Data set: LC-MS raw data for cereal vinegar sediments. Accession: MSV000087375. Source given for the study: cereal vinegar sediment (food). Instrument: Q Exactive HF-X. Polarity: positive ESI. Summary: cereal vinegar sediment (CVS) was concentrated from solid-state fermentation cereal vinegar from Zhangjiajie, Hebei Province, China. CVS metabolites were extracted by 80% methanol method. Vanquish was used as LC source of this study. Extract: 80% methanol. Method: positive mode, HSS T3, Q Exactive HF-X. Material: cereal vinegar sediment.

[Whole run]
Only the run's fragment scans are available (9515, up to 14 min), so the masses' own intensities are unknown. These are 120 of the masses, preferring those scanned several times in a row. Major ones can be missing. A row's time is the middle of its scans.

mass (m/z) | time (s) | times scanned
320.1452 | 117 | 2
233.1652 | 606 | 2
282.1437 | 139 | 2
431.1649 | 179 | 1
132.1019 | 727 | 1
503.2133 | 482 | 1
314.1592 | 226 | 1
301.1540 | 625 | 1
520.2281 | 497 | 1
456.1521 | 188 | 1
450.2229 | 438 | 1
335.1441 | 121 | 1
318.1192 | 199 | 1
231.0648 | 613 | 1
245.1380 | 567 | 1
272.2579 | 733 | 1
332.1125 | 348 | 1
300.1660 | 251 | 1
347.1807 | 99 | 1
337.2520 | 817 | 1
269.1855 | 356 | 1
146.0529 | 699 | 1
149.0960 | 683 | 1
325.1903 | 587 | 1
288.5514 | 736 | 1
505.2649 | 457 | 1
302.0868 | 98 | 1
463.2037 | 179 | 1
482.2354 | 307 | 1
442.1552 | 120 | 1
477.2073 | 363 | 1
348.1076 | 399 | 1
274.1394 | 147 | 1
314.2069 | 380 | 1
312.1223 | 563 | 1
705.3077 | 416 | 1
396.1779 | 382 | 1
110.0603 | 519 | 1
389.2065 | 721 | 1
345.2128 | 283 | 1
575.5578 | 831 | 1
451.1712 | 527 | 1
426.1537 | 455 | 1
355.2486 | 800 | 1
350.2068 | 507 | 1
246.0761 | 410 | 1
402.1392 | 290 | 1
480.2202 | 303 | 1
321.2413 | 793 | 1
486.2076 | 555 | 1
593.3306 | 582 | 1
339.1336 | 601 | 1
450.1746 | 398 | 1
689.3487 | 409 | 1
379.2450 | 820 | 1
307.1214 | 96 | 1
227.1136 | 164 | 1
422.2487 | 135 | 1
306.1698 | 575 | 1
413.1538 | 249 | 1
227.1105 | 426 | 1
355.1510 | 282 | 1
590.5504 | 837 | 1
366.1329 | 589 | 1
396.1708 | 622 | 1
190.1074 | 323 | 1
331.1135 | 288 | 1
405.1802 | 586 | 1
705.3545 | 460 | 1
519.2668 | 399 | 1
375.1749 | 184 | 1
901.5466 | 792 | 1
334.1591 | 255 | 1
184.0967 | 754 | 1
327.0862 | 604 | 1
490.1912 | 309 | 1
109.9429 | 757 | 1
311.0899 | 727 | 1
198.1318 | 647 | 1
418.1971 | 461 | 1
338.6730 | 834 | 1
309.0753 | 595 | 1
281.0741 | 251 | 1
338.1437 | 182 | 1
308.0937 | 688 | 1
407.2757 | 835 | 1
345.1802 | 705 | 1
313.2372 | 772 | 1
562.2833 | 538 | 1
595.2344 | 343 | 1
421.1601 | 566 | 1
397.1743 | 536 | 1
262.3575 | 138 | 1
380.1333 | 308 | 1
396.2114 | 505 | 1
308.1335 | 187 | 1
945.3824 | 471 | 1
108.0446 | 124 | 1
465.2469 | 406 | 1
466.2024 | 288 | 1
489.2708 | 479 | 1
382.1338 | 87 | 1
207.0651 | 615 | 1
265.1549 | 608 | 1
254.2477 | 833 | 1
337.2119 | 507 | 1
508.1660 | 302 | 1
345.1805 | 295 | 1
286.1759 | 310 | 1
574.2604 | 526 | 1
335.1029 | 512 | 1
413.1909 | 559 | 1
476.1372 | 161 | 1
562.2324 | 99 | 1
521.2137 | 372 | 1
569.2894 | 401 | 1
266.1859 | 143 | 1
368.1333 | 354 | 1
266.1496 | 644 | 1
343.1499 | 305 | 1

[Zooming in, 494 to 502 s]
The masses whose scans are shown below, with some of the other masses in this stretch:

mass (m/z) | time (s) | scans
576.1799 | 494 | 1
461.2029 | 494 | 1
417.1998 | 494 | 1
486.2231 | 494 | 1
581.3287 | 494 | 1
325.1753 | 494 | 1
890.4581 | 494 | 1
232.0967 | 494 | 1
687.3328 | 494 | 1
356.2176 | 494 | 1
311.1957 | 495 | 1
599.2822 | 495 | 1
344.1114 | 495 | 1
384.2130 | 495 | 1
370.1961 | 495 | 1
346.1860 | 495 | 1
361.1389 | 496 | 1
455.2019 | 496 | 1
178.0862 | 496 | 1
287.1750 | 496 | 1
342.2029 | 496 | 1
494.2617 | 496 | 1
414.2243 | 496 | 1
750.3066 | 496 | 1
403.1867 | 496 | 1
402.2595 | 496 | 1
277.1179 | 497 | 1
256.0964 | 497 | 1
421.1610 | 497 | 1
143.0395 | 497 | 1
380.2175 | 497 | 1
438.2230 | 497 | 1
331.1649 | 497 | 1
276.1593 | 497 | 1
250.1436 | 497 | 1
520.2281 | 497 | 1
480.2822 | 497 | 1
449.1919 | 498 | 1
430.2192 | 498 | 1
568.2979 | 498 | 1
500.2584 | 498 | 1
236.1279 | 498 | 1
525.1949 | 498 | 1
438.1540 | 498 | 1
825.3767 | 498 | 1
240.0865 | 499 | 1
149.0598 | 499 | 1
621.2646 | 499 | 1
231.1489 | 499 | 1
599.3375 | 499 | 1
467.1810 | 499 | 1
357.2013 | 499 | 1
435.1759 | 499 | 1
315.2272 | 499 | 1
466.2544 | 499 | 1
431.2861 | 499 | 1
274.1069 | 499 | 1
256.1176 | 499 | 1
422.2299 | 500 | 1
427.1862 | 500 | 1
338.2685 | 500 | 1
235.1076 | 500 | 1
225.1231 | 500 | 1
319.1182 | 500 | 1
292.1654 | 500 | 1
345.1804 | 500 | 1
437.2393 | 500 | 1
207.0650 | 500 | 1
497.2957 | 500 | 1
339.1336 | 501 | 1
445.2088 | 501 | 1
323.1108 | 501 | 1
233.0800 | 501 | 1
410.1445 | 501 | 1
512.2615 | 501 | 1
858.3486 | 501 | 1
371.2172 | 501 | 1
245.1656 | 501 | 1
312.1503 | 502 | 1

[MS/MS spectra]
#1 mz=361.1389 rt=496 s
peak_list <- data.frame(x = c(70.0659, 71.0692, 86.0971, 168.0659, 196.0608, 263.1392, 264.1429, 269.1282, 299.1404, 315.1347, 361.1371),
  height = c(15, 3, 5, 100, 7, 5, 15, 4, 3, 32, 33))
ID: Ion C18H21N2O6+, likely [M+H]+ of C18H20N2O6; structure open. Estimated probability 0.86. Class: Carboxylic acids and derivatives.
Peak formulas, by exact mass: 361.1371 C18H21N2O6+ precursor | 315.1347 C17H19N2O4+ loss of CH2O2 | 263.1392 C14H19N2O3+ loss of C4H2O3 | 196.0608 C9H10NO4+ loss of C9H11NO2 | 168.0659 C8H10NO3+ loss of C10H11NO3 | 86.0971 C5H12N+ | 70.0659 C4H8N+

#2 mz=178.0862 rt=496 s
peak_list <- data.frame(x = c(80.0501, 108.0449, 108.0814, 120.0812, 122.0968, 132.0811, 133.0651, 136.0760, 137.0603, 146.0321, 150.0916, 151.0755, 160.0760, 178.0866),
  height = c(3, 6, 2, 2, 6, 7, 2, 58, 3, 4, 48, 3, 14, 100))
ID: The ion is C10H12NO2+. Estimated probability 0.99.
Peak formulas, by exact mass: 178.0866 C10H12NO2+ precursor | 160.0760 C10H10NO+ loss of H2O | 151.0755 C9H11O2+ loss of HCN | 150.0916 C9H12NO+ loss of CO | 137.0603 C8H9O2+ loss of C2H3N | 136.0760 C8H10NO+ loss of C2H2O | 132.0811 C9H10N+ loss of CH2O2 | 122.0968 C8H12N+ loss of C2O2 | 120.0812 C8H10N+ loss of C2H2O2 | 108.0449 C6H6NO+ loss of C4H6O | 80.0501 C5H6N+ loss of C5H6O2

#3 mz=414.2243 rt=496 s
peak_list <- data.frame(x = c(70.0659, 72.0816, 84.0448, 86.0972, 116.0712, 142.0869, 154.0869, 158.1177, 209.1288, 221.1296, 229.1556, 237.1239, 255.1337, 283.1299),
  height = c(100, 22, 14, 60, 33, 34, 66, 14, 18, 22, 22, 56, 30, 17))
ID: Ion C19H32N3O7+, likely [M+H]+ of C19H31N3O7; structure open. Estimated probability 0.98.
Peak formulas, by exact mass: 283.1299 C13H19N2O5+ loss of C6H13NO2 | 237.1239 C12H17N2O3+ loss of C7H15NO4 | 229.1556 C11H21N2O3+ loss of C8H11NO4 | 221.1296 C12H17N2O2+ loss of C7H15NO5 | 209.1288 C11H17N2O2+ | 158.1177 C8H16NO2+ | 154.0869 C8H12NO2+ | 142.0869 C7H12NO2+ | 116.0712 C5H10NO2+ | 86.0972 C5H12N+ | 84.0448 C4H6NO+ | 72.0816 C4H10N+ | 70.0659 C4H8N+

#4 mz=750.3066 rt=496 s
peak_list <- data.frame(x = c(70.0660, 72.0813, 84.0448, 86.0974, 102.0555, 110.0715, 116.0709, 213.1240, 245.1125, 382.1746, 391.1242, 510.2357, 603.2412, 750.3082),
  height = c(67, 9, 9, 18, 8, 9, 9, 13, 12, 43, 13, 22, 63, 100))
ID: Low-mass fragments fit 116.0709 C5H10NO2+, 110.0715 C5H8N3+, 102.0555 C4H8NO2+, 86.0974 C5H12N+, 84.0448 C4H6NO+, 72.0813 C4H10N+, 70.0660 C4H8N+. Ranked ion formulas (unconfirmed): C27H52N5O17S+ 0.10.

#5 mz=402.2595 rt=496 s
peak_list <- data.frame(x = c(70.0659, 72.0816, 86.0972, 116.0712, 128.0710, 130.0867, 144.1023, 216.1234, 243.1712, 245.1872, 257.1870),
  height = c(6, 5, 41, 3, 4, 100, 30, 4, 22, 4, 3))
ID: Ion C19H36N3O6+, likely [M+H]+ of C19H35N3O6; structure open. Estimated probability 0.96.
Peak formulas, by exact mass: 243.1712 C12H23N2O3+ loss of C7H13NO3 | 216.1234 C10H18NO4+ loss of C9H18N2O2 | 144.1023 C7H14NO2+ | 130.0867 C6H12NO2+ | 86.0972 C5H12N+ | 72.0816 C4H10N+ | 70.0659 C4H8N+

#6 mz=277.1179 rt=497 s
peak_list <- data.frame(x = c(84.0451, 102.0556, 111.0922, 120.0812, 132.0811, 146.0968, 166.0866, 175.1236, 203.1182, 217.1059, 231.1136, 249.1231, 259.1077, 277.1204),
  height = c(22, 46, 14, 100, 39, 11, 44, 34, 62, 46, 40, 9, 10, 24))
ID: Ion C14H17N2O4+, likely [M+H]+ of C14H16N2O4; structure open. Estimated probability 0.96. Class: Carboxylic acids and derivatives.
Peak formulas, by exact mass: 277.1204 C14H17N2O4+ precursor | 231.1136 C13H15N2O2+ loss of CH2O2 | 203.1182 C12H15N2O+ loss of C2H2O3 | 175.1236 C11H15N2+ loss of C3H2O4 | 166.0866 C9H12NO2+ loss of C5H5NO2 | 146.0968 C10H12N+ loss of C4H5NO4 | 132.0811 C9H10N+ loss of C5H7NO4 | 120.0812 C8H10N+ loss of C6H7NO4 | 111.0922 C6H11N2+ loss of C8H6O4 | 102.0556 C4H8NO2+ loss of C10H9NO2 | 84.0451 C4H6NO+ loss of C10H11NO3

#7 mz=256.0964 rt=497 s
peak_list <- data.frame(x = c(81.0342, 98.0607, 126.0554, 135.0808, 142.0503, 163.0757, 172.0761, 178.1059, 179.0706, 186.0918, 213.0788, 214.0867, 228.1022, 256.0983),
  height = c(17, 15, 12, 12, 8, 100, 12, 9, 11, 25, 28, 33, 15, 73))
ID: The ion is C15H14NO3+. Estimated probability 0.99.
Peak formulas, by exact mass: 256.0983 C15H14NO3+ precursor | 228.1022 C14H14NO2+ loss of CO | 214.0867 C13H12NO2+ loss of C2H2O | 213.0788 C13H11NO2+• | 186.0918 C12H12NO+ loss of C3H2O2 | 179.0706 C10H11O3+ loss of C5H3N | 172.0761 C11H10NO+ loss of C4H4O2 | 163.0757 C10H11O2+ loss of C5H3NO | 142.0503 C6H8NO3+ loss of C9H6 | 135.0808 C9H11O+ loss of C6H3NO2 | 126.0554 C6H8NO2+ loss of C9H6O | 98.0607 C5H8NO+ loss of C10H6O2 | 81.0342 C5H5O+ loss of C10H9NO2

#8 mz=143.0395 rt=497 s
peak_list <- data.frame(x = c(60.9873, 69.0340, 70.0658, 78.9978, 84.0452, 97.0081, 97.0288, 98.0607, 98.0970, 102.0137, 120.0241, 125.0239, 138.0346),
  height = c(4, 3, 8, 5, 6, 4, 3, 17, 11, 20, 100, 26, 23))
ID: Low-mass fragments fit 98.0607 C5H8NO+, 84.0452 C4H6NO+, 70.0658 C4H8N+.

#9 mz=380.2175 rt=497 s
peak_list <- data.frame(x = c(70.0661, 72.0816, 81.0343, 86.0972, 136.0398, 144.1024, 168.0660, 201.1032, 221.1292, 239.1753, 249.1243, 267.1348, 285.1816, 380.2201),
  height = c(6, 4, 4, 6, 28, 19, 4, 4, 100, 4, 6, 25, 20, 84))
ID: The ion is C19H30N3O5+. Estimated probability 0.96. Class: Carboxylic acids and derivatives.
Peak formulas, by exact mass: 380.2201 C19H30N3O5+ precursor | 285.1816 C14H25N2O4+ loss of C5H5NO | 267.1348 C13H19N2O4+ loss of C6H11NO | 249.1243 C13H17N2O3+ loss of C6H13NO2 | 221.1292 C12H17N2O2+ loss of C7H13NO3 | 144.1024 C7H14NO2+ | 136.0398 C7H6NO2+ | 86.0972 C5H12N+ | 72.0816 C4H10N+ | 70.0661 C4H8N+

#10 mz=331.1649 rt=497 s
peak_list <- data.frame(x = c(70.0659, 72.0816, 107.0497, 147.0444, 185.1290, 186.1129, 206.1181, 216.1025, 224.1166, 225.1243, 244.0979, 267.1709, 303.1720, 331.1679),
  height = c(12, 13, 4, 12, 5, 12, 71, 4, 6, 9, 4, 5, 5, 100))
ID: Ion C18H23N2O4+, likely [M+H]+ of C18H22N2O4; structure open. Estimated probability 0.85.
Peak formulas, by exact mass: 331.1679 C18H23N2O4+ precursor | 303.1720 C17H23N2O3+ loss of CO | 244.0979 C14H14NO3+ loss of C4H9NO | 225.1243 C11H17N2O3+ loss of C7H6O | 216.1025 C13H14NO2+ loss of C5H9NO2 | 206.1181 C12H16NO2+ loss of C6H7NO2 | 186.1129 C9H16NO3+ loss of C9H7NO | 185.1290 C9H17N2O2+ loss of C9H6O2 | 147.0444 C9H7O2+ loss of C9H16N2O2 | 107.0497 C7H7O+ | 72.0816 C4H10N+ | 70.0659 C4H8N+

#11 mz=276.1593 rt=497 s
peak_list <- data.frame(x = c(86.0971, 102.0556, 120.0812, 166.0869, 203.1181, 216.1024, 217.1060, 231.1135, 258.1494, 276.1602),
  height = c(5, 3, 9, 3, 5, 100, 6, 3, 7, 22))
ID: Ion C16H22NO3+, likely [M+H]+ of C16H21NO3; structure open. Estimated probability 0.74.
Peak formulas, by exact mass: 276.1602 C16H22NO3+ precursor | 258.1494 C16H20NO2+ loss of H2O | 216.1024 C13H14NO2+ loss of C3H8O | 120.0812 C8H10N+ loss of C8H12O3 | 86.0971 C5H12N+ loss of C11H10O3

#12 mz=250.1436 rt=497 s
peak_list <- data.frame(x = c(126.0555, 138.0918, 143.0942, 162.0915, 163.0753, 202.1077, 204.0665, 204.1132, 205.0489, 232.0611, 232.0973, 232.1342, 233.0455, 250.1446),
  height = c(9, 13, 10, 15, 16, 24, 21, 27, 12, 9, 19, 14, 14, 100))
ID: Best ion formula, uncertain: C14H20NO3+.

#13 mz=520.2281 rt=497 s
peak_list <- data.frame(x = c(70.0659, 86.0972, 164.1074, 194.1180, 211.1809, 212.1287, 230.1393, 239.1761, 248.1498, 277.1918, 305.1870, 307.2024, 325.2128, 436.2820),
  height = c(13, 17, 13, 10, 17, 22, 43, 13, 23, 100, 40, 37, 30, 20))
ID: Low-mass fragments fit 164.1074 C10H14NO+, 86.0972 C5H12N+, 70.0659 C4H8N+. Ranked ion formulas (unconfirmed): C25H34N3O9+ 0.31.

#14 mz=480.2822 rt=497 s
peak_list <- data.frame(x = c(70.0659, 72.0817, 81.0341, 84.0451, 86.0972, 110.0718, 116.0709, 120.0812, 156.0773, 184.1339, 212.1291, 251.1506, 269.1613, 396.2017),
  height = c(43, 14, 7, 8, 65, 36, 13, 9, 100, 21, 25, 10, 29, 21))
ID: Best ion formula, uncertain: C23H38N5O6+. Estimated probability 0.56.
Peak formulas, by exact mass: 396.2017 C18H28N4O6+• | 269.1613 C12H21N4O3+ | 212.1291 C11H18NO3+ | 184.1339 C10H18NO2+ | 156.0773 C6H10N3O2+ | 120.0812 C8H10N+ | 116.0709 C5H10NO2+ | 110.0718 C5H8N3+ | 86.0972 C5H12N+ | 84.0451 C4H6NO+ | 81.0341 C5H5O+ | 72.0817 C4H10N+ | 70.0659 C4H8N+

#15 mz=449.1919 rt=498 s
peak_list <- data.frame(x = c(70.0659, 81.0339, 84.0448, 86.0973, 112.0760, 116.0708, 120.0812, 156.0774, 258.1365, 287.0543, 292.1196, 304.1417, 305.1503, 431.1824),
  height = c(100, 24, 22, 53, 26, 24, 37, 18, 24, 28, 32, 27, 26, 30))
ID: Low-mass fragments fit 156.0774 C6H10N3O2+, 120.0812 C8H10N+, 116.0708 C5H10NO2+, 112.0760 C6H10NO+, 86.0973 C5H12N+, 84.0448 C4H6NO+, 81.0339 C5H5O+, 70.0659 C4H8N+.

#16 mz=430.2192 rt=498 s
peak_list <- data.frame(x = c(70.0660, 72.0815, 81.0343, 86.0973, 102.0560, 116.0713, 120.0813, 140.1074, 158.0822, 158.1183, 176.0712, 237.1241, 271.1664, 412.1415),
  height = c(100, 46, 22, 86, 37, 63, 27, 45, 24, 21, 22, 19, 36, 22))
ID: Low-mass fragments fit 158.1183 C8H16NO2+, 158.0822 C7H12NO3+, 140.1074 C8H14NO+, 120.0813 C8H10N+, 116.0713 C5H10NO2+, 102.0560 C4H8NO2+, 86.0973 C5H12N+, 81.0343 C5H5O+, 72.0815 C4H10N+, 70.0660 C4H8N+.

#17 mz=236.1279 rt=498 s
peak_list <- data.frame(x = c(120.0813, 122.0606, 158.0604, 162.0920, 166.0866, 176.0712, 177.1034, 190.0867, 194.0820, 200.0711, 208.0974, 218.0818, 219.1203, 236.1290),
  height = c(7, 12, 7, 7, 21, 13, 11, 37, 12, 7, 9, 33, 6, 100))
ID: The ion is C13H18NO3+. Estimated probability 0.99.
Peak formulas, by exact mass: 236.1290 C13H18NO3+ precursor | 208.0974 C11H14NO3+ loss of C2H4 | 194.0820 C10H12NO3+ loss of C3H6 | 190.0867 C11H12NO2+ loss of C2H6O | 176.0712 C10H10NO2+ loss of C3H8O | 166.0866 C9H12NO2+ loss of C4H6O | 162.0920 C10H12NO+ loss of C3H6O2 | 158.0604 C10H8NO+ | 122.0606 C7H8NO+ loss of C6H10O2 | 120.0813 C8H10N+ loss of C5H8O3

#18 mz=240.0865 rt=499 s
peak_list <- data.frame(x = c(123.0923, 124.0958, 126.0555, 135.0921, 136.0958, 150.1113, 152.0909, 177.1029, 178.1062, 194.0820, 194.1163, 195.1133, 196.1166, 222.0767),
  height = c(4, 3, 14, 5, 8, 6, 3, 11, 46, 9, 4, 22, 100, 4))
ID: Best ion formula, uncertain: C11H14NO5+. Some main peaks are unassigned, so the spectrum may be mixed.

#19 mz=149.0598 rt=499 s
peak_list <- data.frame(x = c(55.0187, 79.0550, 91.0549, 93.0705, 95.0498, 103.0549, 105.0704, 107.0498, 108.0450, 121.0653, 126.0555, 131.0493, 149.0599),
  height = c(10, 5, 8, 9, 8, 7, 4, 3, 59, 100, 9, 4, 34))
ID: The ion is C9H9O2+. Estimated probability 1.00.
Peak formulas, by exact mass: 149.0599 C9H9O2+ precursor | 131.0493 C9H7O+ loss of H2O | 121.0653 C8H9O+ loss of CO | 103.0549 C8H7+ loss of CH2O2 | 95.0498 C6H7O+ loss of C3H2O | 93.0705 C7H9+ loss of C2O2 | 91.0549 C7H7+ loss of C2H2O2 | 79.0550 C6H7+ loss of C3H2O2 | 55.0187 C3H3O+ loss of C6H6O

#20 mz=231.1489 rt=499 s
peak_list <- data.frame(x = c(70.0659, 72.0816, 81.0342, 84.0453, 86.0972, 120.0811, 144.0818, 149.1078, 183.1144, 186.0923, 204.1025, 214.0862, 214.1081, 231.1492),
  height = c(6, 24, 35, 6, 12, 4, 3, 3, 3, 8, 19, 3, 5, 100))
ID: Best ion formula, uncertain: C14H19N2O+. Estimated probability 0.59.
Peak formulas, by exact mass: 231.1492 C14H19N2O+ precursor | 186.0923 C12H12NO+ loss of C2H7N | 149.1078 C9H13N2+ loss of C5H6O | 144.0818 C10H10N+ loss of C4H9NO | 120.0811 C8H10N+ loss of C6H9NO | 86.0972 C5H12N+ loss of C9H7NO | 84.0453 C4H6NO+ loss of C10H13N | 81.0342 C5H5O+ loss of C9H14N2 | 72.0816 C4H10N+ loss of C10H9NO | 70.0659 C4H8N+ loss of C10H11NO

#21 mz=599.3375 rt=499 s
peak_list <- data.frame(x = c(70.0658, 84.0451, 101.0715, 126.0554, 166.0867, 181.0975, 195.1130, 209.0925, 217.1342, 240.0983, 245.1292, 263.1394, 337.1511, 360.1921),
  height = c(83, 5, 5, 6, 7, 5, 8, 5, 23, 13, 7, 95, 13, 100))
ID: Low-mass fragments fit 126.0554 C6H8NO2+, 101.0715 C4H9N2O+, 70.0658 C4H8N+.

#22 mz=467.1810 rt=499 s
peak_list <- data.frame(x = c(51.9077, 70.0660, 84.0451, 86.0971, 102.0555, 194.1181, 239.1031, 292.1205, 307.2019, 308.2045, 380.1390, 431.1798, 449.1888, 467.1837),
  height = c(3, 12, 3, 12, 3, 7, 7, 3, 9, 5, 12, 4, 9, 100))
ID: Low-mass fragments fit 102.0555 C4H8NO2+, 86.0971 C5H12N+, 84.0451 C4H6NO+, 70.0660 C4H8N+.

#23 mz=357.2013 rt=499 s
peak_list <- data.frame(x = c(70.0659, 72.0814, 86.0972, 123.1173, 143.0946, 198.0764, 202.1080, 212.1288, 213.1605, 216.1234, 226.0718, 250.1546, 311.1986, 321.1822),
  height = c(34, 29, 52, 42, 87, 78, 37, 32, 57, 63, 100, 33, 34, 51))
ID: Best ion formula, uncertain: C17H29N2O6+. Estimated probability 0.70.
Peak formulas, by exact mass: 321.1822 C17H25N2O4+ loss of 2 H2O | 311.1986 C16H27N2O4+ loss of CH2O2 | 226.0718 C10H12NO5+ loss of C7H17NO | 216.1234 C10H18NO4+ loss of C7H11NO2 | 213.1605 C11H21N2O2+ loss of C6H8O4 | 212.1288 C11H18NO3+ loss of C6H11NO3 | 202.1080 C9H16NO4+ loss of C8H13NO2 | 198.0764 C9H12NO4+ loss of C8H17NO2 | 123.1173 C9H15+ | 86.0972 C5H12N+ | 72.0814 C4H10N+ | 70.0659 C4H8N+

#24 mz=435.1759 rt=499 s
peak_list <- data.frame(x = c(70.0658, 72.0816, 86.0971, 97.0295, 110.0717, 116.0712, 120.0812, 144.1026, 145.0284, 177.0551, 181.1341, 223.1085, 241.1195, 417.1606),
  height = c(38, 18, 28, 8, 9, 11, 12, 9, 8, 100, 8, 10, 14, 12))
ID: Ion C21H27N2O8+, likely [M+H]+ of C21H26N2O8; structure open. Estimated probability 0.84.
Peak formulas, by exact mass: 241.1195 C11H17N2O4+ loss of C10H10O4 | 223.1085 C11H15N2O3+ | 181.1341 C10H17N2O+ | 177.0551 C10H9O3+ | 145.0284 C9H5O2+ | 144.1026 C7H14NO2+ | 120.0812 C8H10N+ | 116.0712 C5H10NO2+ | 97.0295 C5H5O2+ | 86.0971 C5H12N+ | 72.0816 C4H10N+ | 70.0658 C4H8N+

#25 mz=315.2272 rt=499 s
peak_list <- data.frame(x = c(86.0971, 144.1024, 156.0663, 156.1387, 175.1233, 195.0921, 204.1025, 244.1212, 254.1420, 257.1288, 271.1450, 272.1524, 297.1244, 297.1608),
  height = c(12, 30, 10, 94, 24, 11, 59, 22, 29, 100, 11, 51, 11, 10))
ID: Low-mass fragments fit 156.1387 C9H18NO+, 156.0663 C7H10NO3+, 144.1024 C7H14NO2+, 86.0971 C5H12N+.

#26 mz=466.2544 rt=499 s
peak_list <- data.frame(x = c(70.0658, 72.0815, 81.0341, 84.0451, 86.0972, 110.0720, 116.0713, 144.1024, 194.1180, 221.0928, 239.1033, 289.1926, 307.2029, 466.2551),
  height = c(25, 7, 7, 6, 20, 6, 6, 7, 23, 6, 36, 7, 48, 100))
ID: Ranked ion formulas (unconfirmed): C23H36N3O7+ 0.83. If right, neutral C23H35N3O7, [M+H]+. Under C23H36N3O7+: peaks explained: 307.2029 C17H27N2O3+, 289.1926 C17H25N2O2+, 239.1033 C11H15N2O4+, 221.0928 C11H13N2O3+, 194.1180 C11H16NO2+, 144.1024 C7H14NO2+, 116.0713 C5H10NO2+, 110.0720 C5H8N3+, 86.0972 C5H12N+, 84.0451 C4H6NO+, 81.0341 C5H5O+, 72.0815 C4H10N+, 70.0658 C4H8N+.

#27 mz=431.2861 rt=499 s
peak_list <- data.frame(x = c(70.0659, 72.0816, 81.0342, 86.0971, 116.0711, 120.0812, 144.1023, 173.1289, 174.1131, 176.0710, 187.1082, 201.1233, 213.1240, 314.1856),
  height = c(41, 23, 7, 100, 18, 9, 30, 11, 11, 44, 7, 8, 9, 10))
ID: Best ion formula, uncertain: C20H39N4O6+. This ion alone may not settle the call. Estimated probability 0.86.
Peak formulas, by exact mass: 213.1240 C10H17N2O3+ | 201.1233 C9H17N2O3+ | 187.1082 C8H15N2O3+ | 176.0710 C10H10NO2+ | 174.1131 C8H16NO3+ | 173.1289 C8H17N2O2+ | 144.1023 C7H14NO2+ | 120.0812 C8H10N+ | 116.0711 C5H10NO2+ | 86.0971 C5H12N+ | 81.0342 C5H5O+ | 72.0816 C4H10N+ | 70.0659 C4H8N+

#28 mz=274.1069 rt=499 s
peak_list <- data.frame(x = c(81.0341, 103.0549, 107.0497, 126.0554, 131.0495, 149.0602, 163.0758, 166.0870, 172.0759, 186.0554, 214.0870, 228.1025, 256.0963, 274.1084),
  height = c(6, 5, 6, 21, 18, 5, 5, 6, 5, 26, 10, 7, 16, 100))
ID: The ion is C15H16NO4+. Estimated probability 0.99.
Peak formulas, by exact mass: 274.1084 C15H16NO4+ precursor | 228.1025 C14H14NO2+ loss of CH2O2 | 214.0870 C13H12NO2+ loss of C2H4O2 | 186.0554 C11H8NO2+ loss of C4H8O2 | 172.0759 C11H10NO+ loss of C4H6O3 | 166.0870 C9H12NO2+ loss of C6H4O2 | 163.0758 C10H11O2+ loss of C5H5NO2 | 149.0602 C9H9O2+ loss of C6H7NO2 | 131.0495 C9H7O+ loss of C6H9NO3 | 126.0554 C6H8NO2+ loss of C9H8O2 | 107.0497 C7H7O+ loss of C8H9NO3 | 103.0549 C8H7+ loss of C7H9NO4 | 81.0341 C5H5O+ loss of C10H11NO3

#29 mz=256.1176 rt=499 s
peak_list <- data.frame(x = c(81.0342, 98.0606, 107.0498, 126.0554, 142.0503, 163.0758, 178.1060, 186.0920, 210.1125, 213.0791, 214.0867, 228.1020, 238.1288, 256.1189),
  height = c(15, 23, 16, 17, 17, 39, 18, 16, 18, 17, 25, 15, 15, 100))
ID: Best ion formula, uncertain: C12H18NO5+. Estimated probability 0.72.
Peak formulas, by exact mass: 256.1189 C12H18NO5+ precursor | 210.1125 C11H16NO3+ loss of CH2O2 | 163.0758 C10H11O2+ loss of C2H7NO3 | 142.0503 C6H8NO3+ loss of C6H10O2 | 126.0554 C6H8NO2+ loss of C6H10O3 | 107.0498 C7H7O+ loss of C5H11NO4 | 98.0606 C5H8NO+ loss of C7H10O4 | 81.0342 C5H5O+ loss of C7H13NO4

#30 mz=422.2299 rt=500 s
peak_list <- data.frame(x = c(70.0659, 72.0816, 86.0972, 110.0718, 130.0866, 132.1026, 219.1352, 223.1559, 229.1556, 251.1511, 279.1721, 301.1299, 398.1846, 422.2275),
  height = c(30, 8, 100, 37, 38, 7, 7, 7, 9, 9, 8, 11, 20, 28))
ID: Ion C21H32N3O6+, likely [M+H]+ of C21H31N3O6; structure open. Estimated probability 0.82.
Peak formulas, by exact mass: 422.2275 C21H32N3O6+ precursor | 279.1721 C15H23N2O3+ loss of C6H9NO3 | 229.1556 C11H21N2O3+ loss of C10H11NO3 | 223.1559 C10H23O5+ loss of C11H9N3O | 219.1352 C9H19N2O4+ | 132.1026 C6H14NO2+ | 130.0866 C6H12NO2+ | 110.0718 C5H8N3+ | 86.0972 C5H12N+ | 72.0816 C4H10N+ | 70.0659 C4H8N+

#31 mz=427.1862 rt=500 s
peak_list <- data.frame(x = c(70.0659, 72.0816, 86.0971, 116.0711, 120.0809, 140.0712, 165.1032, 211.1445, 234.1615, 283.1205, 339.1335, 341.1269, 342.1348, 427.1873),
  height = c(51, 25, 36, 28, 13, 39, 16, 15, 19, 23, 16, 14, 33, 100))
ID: Best ion formula, uncertain: C23H27N2O6+. This ion alone may not settle the call. Estimated probability 0.58.
Peak formulas, by exact mass: 427.1873 C23H27N2O6+ precursor | 342.1348 C19H20NO5+ loss of C4H7NO | 341.1269 C19H19NO5+• | 283.1205 C17H17NO3+• | 234.1615 C15H22O2+• | 211.1445 C11H19N2O2+ | 165.1032 C9H13N2O+ | 140.0712 C7H10NO2+ | 120.0809 C8H10N+ | 116.0711 C5H10NO2+ | 86.0971 C5H12N+ | 72.0816 C4H10N+ | 70.0659 C4H8N+

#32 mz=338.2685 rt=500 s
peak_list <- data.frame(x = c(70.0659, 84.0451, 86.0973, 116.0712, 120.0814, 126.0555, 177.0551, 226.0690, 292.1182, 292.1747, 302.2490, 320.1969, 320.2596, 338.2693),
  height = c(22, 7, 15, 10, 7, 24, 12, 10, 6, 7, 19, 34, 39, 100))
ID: The ion is C20H36NO3+. Estimated probability 0.99.
Peak formulas, by exact mass: 338.2693 C20H36NO3+ precursor | 320.2596 C20H34NO2+ loss of H2O | 302.2490 C20H32NO+ loss of 2 H2O | 126.0555 C6H8NO2+ | 120.0814 C8H10N+ | 116.0712 C5H10NO2+ | 86.0973 C5H12N+ | 84.0451 C4H6NO+ | 70.0659 C4H8N+

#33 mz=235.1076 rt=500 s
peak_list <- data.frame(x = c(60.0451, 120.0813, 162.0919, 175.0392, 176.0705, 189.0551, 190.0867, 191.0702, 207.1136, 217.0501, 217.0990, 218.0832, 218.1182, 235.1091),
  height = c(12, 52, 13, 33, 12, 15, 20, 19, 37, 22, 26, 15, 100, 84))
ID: Ion C12H15N2O3+, likely [M+H]+ of C12H14N2O3; structure open. Estimated probability 0.83.
Peak formulas, by exact mass: 235.1091 C12H15N2O3+ precursor | 217.0990 C12H13N2O2+ loss of H2O | 207.1136 C11H15N2O2+ loss of CO | 191.0702 C11H11O3+ loss of CH4N2 | 190.0867 C11H12NO2+ loss of CH3NO | 189.0551 C11H9O3+ loss of CH6N2 | 176.0705 C10H10NO2+ loss of C2H5NO | 175.0392 C10H7O3+ loss of C2H8N2 | 162.0919 C10H12NO+ loss of C2H3NO2 | 120.0813 C8H10N+ loss of C4H5NO3 | 60.0451 C2H6NO+ loss of C10H9NO2
Structure candidates, most likely first: CYCLO(-PHE-SER), O=C1NC(Cc2ccccc2)C(=O)NC1CO as [M+H]+, p=0.07 | Ser-phe, NC(CO)C(=O)NC(Cc1ccccc1)C(=O)O as [M+H-H2O]+, p=0.03 | none of these, p=0.90

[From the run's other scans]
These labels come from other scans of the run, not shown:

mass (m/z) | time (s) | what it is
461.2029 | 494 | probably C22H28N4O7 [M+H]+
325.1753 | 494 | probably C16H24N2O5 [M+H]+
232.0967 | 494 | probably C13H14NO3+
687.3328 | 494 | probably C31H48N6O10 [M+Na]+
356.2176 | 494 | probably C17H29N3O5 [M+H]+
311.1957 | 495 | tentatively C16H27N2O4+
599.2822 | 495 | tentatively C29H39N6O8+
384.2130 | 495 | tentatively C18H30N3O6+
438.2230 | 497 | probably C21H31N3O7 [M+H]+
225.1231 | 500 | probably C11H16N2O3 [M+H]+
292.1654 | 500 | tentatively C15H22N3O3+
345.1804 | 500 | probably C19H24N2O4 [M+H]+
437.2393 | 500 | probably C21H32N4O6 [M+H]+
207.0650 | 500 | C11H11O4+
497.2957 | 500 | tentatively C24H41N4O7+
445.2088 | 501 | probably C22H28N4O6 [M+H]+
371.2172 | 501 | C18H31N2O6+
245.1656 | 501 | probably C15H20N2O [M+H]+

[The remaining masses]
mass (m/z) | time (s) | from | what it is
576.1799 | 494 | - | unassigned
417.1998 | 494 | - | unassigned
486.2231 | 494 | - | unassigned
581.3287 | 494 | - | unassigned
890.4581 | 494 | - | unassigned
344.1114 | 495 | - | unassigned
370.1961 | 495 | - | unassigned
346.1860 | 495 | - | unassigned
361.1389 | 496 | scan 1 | probably C18H20N2O6 [M+H]+
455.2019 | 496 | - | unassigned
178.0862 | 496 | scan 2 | C10H12NO2+
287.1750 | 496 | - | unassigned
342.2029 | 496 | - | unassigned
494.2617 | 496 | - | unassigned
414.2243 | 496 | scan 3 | probably C19H31N3O7 [M+H]+
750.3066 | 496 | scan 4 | unassigned
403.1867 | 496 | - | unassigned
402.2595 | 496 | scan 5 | probably C19H35N3O6 [M+H]+
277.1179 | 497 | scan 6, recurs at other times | probably C14H16N2O4 [M+H]+ (perhaps background, or a peak's tail)
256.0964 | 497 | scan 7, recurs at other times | C15H14NO3+ (perhaps background, or a peak's tail)
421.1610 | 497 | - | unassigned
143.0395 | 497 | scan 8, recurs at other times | unassigned (perhaps background, or a peak's tail)
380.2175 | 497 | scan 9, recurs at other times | C19H30N3O5+ (perhaps background, or a peak's tail)
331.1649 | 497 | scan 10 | probably C18H22N2O4 [M+H]+
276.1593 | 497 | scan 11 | probably C16H21NO3 [M+H]+
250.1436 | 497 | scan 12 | tentatively C14H20NO3+
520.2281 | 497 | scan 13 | unassigned
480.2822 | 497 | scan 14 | tentatively C23H38N5O6+
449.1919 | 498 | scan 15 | unassigned
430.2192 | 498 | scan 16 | unassigned
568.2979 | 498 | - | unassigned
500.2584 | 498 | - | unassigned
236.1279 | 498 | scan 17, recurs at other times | C13H18NO3+ (perhaps background, or a peak's tail)
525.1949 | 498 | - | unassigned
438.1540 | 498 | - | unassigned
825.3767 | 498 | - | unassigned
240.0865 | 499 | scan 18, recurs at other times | tentatively C11H14NO5+ (the spectrum may be mixed) (perhaps background, or a peak's tail)
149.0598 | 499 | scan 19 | C9H9O2+
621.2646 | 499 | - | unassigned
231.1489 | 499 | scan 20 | tentatively C14H19N2O+
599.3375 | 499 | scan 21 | unassigned
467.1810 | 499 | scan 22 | unassigned
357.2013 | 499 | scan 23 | tentatively C17H29N2O6+
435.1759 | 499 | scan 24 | probably C21H26N2O8 [M+H]+
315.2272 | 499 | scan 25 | unassigned
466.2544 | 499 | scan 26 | unassigned
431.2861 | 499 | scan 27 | tentatively C20H39N4O6+
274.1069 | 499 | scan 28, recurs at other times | C15H16NO4+ (perhaps background, or a peak's tail)
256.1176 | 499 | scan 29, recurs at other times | tentatively C12H18NO5+ (perhaps background, or a peak's tail)
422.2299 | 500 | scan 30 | probably C21H31N3O6 [M+H]+
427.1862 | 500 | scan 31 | tentatively C23H27N2O6+
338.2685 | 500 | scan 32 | C20H36NO3+
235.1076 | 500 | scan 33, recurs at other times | probably C12H14N2O3 [M+H]+ (perhaps background, or a peak's tail)
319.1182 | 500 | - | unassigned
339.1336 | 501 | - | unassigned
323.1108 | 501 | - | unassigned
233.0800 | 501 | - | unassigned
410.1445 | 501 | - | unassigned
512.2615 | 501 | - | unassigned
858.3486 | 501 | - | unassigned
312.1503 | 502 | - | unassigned